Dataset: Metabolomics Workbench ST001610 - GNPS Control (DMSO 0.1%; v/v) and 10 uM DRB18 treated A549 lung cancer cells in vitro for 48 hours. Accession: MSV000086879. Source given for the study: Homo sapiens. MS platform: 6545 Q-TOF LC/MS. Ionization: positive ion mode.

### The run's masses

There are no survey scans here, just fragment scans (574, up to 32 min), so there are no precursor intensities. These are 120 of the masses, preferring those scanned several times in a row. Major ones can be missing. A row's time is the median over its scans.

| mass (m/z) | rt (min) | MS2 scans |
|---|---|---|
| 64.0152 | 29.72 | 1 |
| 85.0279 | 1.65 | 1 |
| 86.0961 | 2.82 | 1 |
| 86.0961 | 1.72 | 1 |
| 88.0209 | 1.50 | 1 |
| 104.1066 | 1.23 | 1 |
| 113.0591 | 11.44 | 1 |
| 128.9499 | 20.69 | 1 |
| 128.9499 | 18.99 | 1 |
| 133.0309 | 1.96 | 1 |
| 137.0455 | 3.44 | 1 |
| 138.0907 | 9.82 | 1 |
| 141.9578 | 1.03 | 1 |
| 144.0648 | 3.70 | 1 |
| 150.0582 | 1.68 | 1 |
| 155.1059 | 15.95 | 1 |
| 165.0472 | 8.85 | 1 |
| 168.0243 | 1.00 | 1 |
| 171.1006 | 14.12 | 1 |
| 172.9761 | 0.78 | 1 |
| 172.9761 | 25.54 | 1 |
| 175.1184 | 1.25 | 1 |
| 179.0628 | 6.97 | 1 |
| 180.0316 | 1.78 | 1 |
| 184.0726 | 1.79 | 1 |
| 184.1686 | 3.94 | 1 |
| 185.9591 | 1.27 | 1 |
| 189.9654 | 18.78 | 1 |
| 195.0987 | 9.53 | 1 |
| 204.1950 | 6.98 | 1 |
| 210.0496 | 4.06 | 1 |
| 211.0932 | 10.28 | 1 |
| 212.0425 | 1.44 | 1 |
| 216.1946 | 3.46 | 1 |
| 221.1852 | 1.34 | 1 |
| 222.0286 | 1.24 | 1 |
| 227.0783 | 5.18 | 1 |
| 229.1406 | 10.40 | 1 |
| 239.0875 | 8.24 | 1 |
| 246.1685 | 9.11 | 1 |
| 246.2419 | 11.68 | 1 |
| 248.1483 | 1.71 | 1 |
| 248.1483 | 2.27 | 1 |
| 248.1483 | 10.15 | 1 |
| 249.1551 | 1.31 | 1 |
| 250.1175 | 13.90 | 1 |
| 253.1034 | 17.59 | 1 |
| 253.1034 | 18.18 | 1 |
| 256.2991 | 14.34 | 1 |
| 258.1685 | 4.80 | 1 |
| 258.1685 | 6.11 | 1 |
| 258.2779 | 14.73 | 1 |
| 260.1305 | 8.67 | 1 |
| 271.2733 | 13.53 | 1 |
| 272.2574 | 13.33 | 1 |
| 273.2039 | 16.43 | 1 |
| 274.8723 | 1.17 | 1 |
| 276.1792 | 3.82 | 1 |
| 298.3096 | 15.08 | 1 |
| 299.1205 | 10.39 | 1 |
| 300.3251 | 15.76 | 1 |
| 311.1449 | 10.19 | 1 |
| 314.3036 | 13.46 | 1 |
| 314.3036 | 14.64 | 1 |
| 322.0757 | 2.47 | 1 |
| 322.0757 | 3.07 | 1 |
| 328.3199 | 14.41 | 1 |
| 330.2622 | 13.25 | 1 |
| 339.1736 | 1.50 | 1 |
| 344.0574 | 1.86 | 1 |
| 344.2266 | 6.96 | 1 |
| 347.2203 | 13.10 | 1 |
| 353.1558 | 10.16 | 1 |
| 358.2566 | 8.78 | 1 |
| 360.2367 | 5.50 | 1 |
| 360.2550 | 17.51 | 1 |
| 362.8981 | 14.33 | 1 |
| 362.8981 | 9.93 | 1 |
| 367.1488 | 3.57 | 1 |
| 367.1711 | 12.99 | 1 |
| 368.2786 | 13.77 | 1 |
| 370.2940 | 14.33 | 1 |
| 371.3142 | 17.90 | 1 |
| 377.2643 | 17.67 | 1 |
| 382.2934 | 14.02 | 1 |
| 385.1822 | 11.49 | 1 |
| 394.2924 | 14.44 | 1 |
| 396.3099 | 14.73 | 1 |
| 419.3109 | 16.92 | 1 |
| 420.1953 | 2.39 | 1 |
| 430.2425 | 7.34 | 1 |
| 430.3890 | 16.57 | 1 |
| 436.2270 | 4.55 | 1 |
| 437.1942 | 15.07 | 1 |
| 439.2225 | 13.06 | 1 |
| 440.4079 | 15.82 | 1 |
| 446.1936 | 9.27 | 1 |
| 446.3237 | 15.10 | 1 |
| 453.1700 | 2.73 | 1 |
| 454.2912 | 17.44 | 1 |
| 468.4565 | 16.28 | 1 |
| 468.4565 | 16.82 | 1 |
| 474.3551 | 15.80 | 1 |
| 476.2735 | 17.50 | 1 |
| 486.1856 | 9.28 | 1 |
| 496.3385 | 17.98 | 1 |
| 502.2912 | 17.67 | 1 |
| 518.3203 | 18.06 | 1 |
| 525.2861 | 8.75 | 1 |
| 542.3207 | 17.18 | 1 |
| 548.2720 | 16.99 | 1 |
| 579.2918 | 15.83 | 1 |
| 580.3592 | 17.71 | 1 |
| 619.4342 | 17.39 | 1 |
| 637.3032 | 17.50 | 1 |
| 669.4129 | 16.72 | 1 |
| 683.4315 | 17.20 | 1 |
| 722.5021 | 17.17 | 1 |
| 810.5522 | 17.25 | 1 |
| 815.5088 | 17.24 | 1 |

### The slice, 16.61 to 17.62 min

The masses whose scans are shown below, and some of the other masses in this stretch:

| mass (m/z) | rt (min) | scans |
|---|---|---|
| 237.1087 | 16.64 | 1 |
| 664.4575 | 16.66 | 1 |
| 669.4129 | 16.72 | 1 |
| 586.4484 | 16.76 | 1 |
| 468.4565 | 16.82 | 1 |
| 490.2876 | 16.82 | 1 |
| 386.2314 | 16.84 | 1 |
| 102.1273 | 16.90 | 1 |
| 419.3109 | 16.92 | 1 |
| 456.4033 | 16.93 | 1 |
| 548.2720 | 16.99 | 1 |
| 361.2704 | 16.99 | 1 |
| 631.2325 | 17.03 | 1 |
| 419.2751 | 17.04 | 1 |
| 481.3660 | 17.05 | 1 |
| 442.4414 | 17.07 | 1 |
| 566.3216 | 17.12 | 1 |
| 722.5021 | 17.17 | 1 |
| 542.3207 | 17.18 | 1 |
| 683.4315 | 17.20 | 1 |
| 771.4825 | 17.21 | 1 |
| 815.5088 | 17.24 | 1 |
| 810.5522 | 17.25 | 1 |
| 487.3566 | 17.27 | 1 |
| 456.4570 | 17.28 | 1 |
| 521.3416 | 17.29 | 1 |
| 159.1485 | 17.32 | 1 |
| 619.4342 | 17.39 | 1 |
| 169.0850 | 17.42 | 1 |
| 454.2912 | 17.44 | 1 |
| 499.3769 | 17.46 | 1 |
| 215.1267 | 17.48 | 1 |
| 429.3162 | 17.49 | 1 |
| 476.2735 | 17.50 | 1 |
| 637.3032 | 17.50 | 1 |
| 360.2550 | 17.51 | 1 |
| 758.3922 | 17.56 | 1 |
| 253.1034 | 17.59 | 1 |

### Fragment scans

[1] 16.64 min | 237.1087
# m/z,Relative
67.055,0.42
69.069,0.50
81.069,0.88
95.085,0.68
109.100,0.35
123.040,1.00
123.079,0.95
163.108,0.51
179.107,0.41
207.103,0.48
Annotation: Precursor loses C2H2O3 to 163.108. By mass alone: 95.085 C7H11+, 69.069 C5H9+, 67.055 C5H7+. Formula: undetermined. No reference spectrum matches.

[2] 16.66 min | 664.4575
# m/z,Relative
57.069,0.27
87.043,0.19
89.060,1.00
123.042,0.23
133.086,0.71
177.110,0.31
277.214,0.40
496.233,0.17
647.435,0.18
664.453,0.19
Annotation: Best ion formula, uncertain: C34H66NO11+.
Peak assignments:
  57.069: C4H9+
  87.043: C4H7O2+
  89.060: C4H9O2+
  133.086: C6H13O3+
  277.214: C18H29O2+
  647.435: C34H63O11+ loss of NH3

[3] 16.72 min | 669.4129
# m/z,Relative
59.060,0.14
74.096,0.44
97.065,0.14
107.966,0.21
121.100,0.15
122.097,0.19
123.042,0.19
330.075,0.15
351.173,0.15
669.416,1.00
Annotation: By mass alone: 122.097 C8H12N+, 74.096 C4H12N+, 59.060 C2H7N2+. Formula: undetermined. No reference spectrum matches.

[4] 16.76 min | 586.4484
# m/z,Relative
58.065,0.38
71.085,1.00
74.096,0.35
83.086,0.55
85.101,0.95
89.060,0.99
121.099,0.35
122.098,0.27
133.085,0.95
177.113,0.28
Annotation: Best ion formula, uncertain: C29H64NO10+. Class: Organooxygen compounds.
Peak assignments:
  71.085: C5H11+
  83.086: C6H11+
  85.101: C6H13+
  89.060: C4H9O2+
  133.085: C6H13O3+
  177.113: C8H17O4+

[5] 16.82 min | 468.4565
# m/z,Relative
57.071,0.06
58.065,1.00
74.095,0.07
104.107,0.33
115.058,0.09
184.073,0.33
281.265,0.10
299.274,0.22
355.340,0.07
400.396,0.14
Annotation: Precursor loses C5H8 to 400.396. By mass alone: 104.107 C5H14NO+, 74.095 C4H12N+, 58.065 C3H8N+, 57.071 C4H9+. Possible markers: 104.107 (choline). Formula: undetermined. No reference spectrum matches.

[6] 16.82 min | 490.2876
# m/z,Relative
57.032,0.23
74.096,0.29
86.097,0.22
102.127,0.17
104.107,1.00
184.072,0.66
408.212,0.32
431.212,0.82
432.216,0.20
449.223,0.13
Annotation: Probably LPC 14:0, C22H46NO7P, as [M+Na]+.
Peak assignments:
  74.096: C4H12N+
  86.097: C5H12N+
  102.127: C6H16N+
  104.107: C5H14NO+

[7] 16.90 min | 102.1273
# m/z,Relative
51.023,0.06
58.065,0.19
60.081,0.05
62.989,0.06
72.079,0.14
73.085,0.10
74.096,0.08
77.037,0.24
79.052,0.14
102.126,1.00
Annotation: C6H16N+; most likely C6H15N as [M+H]+. No structure assigned.

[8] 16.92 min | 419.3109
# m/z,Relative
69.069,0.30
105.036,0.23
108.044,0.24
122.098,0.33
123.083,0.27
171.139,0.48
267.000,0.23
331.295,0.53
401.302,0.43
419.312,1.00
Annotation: Precursor loses H2O to 401.302. By mass alone: 69.069 C5H9+. Formula: undetermined. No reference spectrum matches.

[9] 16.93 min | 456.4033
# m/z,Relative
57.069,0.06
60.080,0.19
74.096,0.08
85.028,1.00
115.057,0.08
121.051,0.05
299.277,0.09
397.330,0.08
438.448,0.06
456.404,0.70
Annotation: Lipid: CAR 20:0 (C27H53NO4, [M+H]+). Branching and the place of the chain on the backbone are not determined.
Peak assignments:
  57.069: C4H9+
  60.080: C3H10N+
  74.096: C4H12N+
  85.028: C4H5O2+
  397.330: C24H45O4+ loss of C3H9N
  456.404: C27H54NO4+ (precursor)

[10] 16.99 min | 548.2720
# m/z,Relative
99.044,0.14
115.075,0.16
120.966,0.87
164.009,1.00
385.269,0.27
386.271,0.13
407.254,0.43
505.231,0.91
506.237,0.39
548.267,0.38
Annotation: A weak lead: LPE 22:6, C27H44NO7P, [M+Na]+.
Peak assignments:
  99.044: C5H7O2+
  115.075: C6H11O2+
  164.009: C2H8NNaO4P+
  505.231: C25H39NaO7P+ loss of C2H5N

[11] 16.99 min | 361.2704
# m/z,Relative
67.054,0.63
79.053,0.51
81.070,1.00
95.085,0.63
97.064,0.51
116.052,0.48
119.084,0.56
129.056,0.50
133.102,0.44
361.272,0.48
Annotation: Best ion formula, uncertain: C23H37O3+.
Candidates for C23H36O3 [M+H]+, with the chance of each:
  0.10 Drostanolone propionate, CCC(=O)OC1CCC2C3CCC4CC(=O)C(C)CC4(C)C3CCC12C
  0.90 something else
Peak assignments:
  67.054: C5H7+
  81.070: C6H9+
  95.085: C7H11+
  97.064: C6H9O+
  133.102: C10H13+
  361.272: C23H37O3+ (precursor)

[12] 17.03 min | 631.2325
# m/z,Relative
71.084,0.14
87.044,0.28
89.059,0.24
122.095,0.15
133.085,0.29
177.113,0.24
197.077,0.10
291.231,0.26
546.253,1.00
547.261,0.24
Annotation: By mass alone: 89.059 C4H9O2+, 87.044 C4H7O2+. Possible markers: 89.059 (polyethylene glycol unit). Formula: undetermined. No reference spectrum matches.

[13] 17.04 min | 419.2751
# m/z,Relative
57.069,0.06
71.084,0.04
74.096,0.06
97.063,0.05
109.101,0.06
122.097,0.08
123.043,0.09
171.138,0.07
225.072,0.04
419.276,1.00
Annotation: By mass alone: 122.097 C8H12N+, 109.101 C8H13+, 74.096 C4H12N+, 71.084 C5H11+, 57.069 C4H9+. Formula: undetermined. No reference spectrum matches.

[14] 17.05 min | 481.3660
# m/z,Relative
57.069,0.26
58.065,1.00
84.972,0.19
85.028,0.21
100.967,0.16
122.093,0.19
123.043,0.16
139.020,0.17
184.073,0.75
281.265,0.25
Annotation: By mass alone: 85.028 C4H5O2+, 58.065 C3H8N+, 57.069 C4H9+. Formula: undetermined. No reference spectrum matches.

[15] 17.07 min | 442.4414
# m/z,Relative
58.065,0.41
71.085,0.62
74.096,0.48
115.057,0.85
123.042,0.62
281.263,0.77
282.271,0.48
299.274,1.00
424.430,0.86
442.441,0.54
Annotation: Precursor loses H2O to 424.430. By mass alone: 74.096 C4H12N+, 71.085 C5H11+, 58.065 C3H8N+. Formula: undetermined. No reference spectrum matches.

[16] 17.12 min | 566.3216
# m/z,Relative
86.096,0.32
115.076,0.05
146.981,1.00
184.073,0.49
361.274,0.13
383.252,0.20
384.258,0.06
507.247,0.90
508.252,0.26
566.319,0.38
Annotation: C28H50NNaO7P+; most likely C28H50NO7P as [M+Na]+. No structure assigned. Class: Glycerophospholipids.
Peak assignments:
  86.096: C5H12N+
  115.076: C6H11O2+
  146.981: C2H5NaO4P+
  361.274: C23H37O3+
  507.247: C25H41NaO7P+ loss of C3H9N
  566.319: C28H50NNaO7P+ (precursor)

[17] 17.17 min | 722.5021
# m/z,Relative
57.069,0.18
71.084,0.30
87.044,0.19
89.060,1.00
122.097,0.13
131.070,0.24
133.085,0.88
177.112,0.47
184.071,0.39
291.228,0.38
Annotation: By mass alone: 122.097 C8H12N+, 89.060 C4H9O2+, 87.044 C4H7O2+, 57.069 C4H9+. Possible markers: 89.060 (polyethylene glycol unit). Formula: undetermined. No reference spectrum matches.

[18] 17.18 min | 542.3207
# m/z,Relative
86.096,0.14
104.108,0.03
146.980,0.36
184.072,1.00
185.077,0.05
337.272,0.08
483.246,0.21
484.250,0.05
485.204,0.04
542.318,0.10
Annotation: Best ion formula, uncertain: C26H50NNaO7P+. Class: Glycerophospholipids.
Peak assignments:
  86.096: C5H12N+
  483.246: C23H41NaO7P+ loss of C3H9N
  542.318: C26H50NNaO7P+ (precursor)

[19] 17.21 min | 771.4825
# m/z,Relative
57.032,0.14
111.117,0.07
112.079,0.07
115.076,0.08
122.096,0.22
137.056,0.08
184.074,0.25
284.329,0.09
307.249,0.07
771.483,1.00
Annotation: By mass alone: 122.096 C8H12N+, 115.076 C6H11O2+, 111.117 C8H15+, 57.032 C3H5O+. Formula: undetermined. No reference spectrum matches.

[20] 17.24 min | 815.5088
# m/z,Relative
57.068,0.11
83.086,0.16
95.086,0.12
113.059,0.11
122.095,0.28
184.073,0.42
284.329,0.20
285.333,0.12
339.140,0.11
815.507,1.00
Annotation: By mass alone: 95.086 C7H11+, 83.086 C6H11+. Formula: undetermined. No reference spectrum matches.

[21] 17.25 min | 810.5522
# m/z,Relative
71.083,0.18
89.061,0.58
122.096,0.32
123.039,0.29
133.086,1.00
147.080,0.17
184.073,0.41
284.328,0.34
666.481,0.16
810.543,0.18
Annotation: By mass alone: 122.096 C8H12N+, 89.061 C4H9O2+. Possible markers: 89.061 (polyethylene glycol unit). Formula: undetermined. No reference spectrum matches.

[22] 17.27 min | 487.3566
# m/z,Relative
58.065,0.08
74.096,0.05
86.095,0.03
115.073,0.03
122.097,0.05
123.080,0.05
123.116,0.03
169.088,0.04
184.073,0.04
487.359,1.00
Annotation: By mass alone: 122.097 C8H12N+, 86.095 C5H12N+, 74.096 C4H12N+, 58.065 C3H8N+. Formula: undetermined. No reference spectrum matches.

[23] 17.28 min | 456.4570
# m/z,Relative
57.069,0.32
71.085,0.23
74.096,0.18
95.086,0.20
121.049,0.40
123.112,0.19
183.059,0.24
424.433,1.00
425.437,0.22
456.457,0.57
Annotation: Precursor loses CH4O to 424.433. By mass alone: 95.086 C7H11+, 74.096 C4H12N+, 71.085 C5H11+, 57.069 C4H9+. Formula: undetermined. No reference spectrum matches.

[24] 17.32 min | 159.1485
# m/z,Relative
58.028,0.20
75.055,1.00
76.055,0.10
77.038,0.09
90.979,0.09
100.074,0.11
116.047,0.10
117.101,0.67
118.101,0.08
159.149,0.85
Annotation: C8H19N2O+; most likely C8H18N2O as [M+H]+. No structure assigned.
Peak assignments:
  58.028: C2H4NO+ loss of C6H15N
  75.055: C2H7N2O+ loss of C6H12
  77.038: C6H5+
  159.149: C8H19N2O+ (precursor)

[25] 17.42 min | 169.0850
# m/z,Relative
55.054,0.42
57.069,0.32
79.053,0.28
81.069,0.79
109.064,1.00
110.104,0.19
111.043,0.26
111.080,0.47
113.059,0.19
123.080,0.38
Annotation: Best ion formula, uncertain: C9H13O3+. The call may need more than this one scan.
Peak assignments:
  55.054: C4H7+ loss of C5H6O3
  57.069: C4H9+ loss of C5H4O3
  79.053: C6H7+ loss of C3H6O3
  81.069: C6H9+ loss of C3H4O3
  109.064: C7H9O+ loss of C2H4O2
  111.080: C7H11O+ loss of C2H2O2
  113.059: C6H9O2+ loss of C3H4O
  123.080: C8H11O+ loss of CH2O2

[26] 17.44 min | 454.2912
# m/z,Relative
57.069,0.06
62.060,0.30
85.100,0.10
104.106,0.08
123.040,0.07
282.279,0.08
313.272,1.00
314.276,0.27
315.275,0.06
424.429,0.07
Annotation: LPE 16:0, C21H44NO7P, [M+H]+; lysophosphatidylethanolamine by its class-specific fragments.
Peak assignments:
  57.069: C4H9+
  62.060: C2H8NO+
  85.100: C6H13+
  282.279: C18H36NO+ loss of C3H9O6P
  313.272: C19H37O3+ loss of C2H8NO4P

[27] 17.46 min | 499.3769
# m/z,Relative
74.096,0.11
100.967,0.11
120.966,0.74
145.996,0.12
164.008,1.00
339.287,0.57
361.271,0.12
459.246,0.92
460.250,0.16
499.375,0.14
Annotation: By mass alone: 74.096 C4H12N+. Formula: undetermined. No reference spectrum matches.

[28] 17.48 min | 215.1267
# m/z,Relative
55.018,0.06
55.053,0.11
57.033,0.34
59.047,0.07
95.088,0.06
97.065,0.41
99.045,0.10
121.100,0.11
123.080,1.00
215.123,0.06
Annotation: Best ion formula, uncertain: C11H19O4+. The call may need more than this one scan.
Peak assignments:
  55.018: C3H3O+ loss of C8H16O3
  55.053: C4H7+ loss of C7H12O4
  57.033: C3H5O+ loss of C8H14O3
  97.065: C6H9O+ loss of C5H10O3
  121.100: C9H13+ loss of C2H6O4
  123.080: C8H11O+ loss of C3H8O3

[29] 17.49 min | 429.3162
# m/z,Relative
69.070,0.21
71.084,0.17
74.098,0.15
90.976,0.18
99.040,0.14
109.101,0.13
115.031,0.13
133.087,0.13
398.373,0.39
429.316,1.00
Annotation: By mass alone: 109.101 C8H13+, 71.084 C5H11+, 69.070 C5H9+. Formula: undetermined. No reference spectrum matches.

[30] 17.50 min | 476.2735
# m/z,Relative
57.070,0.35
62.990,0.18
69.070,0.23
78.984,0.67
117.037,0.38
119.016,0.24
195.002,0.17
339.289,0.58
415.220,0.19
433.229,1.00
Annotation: Elutes with scan 26, and the two masses fit one molecule, C21H44NO7P, as [M+H]+ there and [M+Na]+ here. The ion is then C21H44NNaO7P+.

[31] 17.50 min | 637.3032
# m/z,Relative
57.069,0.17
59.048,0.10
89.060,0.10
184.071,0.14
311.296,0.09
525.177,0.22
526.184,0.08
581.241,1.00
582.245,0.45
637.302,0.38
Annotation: Precursor loses C4H8 to 581.241. By mass alone: 89.060 C4H9O2+, 57.069 C4H9+. Candidate ion formulas, none certain: C27H50NaO15+, score 0.09. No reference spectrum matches.

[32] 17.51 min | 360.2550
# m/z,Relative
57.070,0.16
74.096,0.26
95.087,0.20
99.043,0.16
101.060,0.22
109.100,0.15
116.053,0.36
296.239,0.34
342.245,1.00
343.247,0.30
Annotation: Precursor loses H2O to 342.245, CH2O2 + H2O to 296.239. Candidate ion formulas, none certain: C19H38NO3S+, score 0.55. Top candidate: [M+H]+ of C19H37NO3S. Assuming C19H38NO3S+: assigned ions: 342.245 C19H36NO2S+, 296.239 C18H34NS+, 116.053 C5H10NS+, 109.100 C8H13+, 101.060 C5H9O2+, 99.043 C5H7O2+, 95.087 C7H11+, 74.096 C4H12N+, 57.070 C4H9+. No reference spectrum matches.

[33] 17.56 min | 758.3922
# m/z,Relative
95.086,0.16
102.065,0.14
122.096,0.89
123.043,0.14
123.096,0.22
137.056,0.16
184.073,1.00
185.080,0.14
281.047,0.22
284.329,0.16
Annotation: By mass alone: 122.096 C8H12N+, 102.065 C3H8N3O+, 95.086 C7H11+. Candidate ion formulas, none certain: C33H56N7O13+, score 0.13. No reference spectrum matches.

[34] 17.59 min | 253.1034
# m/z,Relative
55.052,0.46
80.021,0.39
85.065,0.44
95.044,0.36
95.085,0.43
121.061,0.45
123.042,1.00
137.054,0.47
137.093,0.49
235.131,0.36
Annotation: Precursor loses C5H8O4 to 121.061. By mass alone: 95.085 C7H11+. Formula: undetermined. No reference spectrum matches.

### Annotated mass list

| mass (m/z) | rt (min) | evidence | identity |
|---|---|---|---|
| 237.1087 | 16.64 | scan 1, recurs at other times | unknown (perhaps background, or a peak's tail) |
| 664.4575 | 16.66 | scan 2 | tentatively C34H66NO11+ |
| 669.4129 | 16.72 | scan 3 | unknown |
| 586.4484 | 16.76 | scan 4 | tentatively C29H64NO10+ |
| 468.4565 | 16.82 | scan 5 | unknown |
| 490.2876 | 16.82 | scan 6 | likely LPC 14:0, C22H46NO7P [M+Na]+ |
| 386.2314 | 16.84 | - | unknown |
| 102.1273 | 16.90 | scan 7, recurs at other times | probably C6H15N [M+H]+ (perhaps background, or a peak's tail) |
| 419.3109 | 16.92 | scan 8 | unknown |
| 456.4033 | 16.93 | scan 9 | CAR 20:0, C27H53NO4 [M+H]+ |
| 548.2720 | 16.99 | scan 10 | tentatively LPE 22:6, C27H44NO7P [M+Na]+ |
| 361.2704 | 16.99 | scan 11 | tentatively C23H37O3+ |
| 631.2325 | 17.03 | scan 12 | unknown |
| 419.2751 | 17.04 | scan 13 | unknown |
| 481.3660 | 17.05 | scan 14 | unknown |
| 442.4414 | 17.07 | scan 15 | unknown |
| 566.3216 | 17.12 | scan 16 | probably C28H50NO7P [M+Na]+ |
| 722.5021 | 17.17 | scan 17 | unknown |
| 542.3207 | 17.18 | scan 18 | tentatively C26H50NNaO7P+ |
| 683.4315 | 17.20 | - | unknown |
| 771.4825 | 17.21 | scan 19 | unknown |
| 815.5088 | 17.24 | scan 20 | unknown |
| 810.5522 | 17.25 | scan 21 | unknown |
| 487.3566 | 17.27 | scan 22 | unknown |
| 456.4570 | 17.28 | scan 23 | unknown |
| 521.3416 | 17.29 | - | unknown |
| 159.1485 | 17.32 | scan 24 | probably C8H18N2O [M+H]+ |
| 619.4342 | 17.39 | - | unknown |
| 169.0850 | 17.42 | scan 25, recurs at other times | tentatively C9H13O3+ (perhaps background, or a peak's tail) |
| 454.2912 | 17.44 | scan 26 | LPE 16:0, C21H44NO7P [M+H]+ |
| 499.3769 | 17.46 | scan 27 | unknown |
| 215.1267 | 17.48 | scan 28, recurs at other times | tentatively C11H19O4+ (perhaps background, or a peak's tail) |
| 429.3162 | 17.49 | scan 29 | unknown |
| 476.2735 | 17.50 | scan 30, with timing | probably [M+Na]+ of the molecule that gives 454.2912 (LPE 16:0) |
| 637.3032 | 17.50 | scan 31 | unknown |
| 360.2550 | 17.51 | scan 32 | unknown |
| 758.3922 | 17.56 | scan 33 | unknown |
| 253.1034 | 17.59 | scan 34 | unknown |

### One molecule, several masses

- At 17.44 min, 2 masses probably come from one molecule, LPE 16:0 (C21H44NO7P): 454.2912 [M+H]+ and 476.2735 [M+Na]+.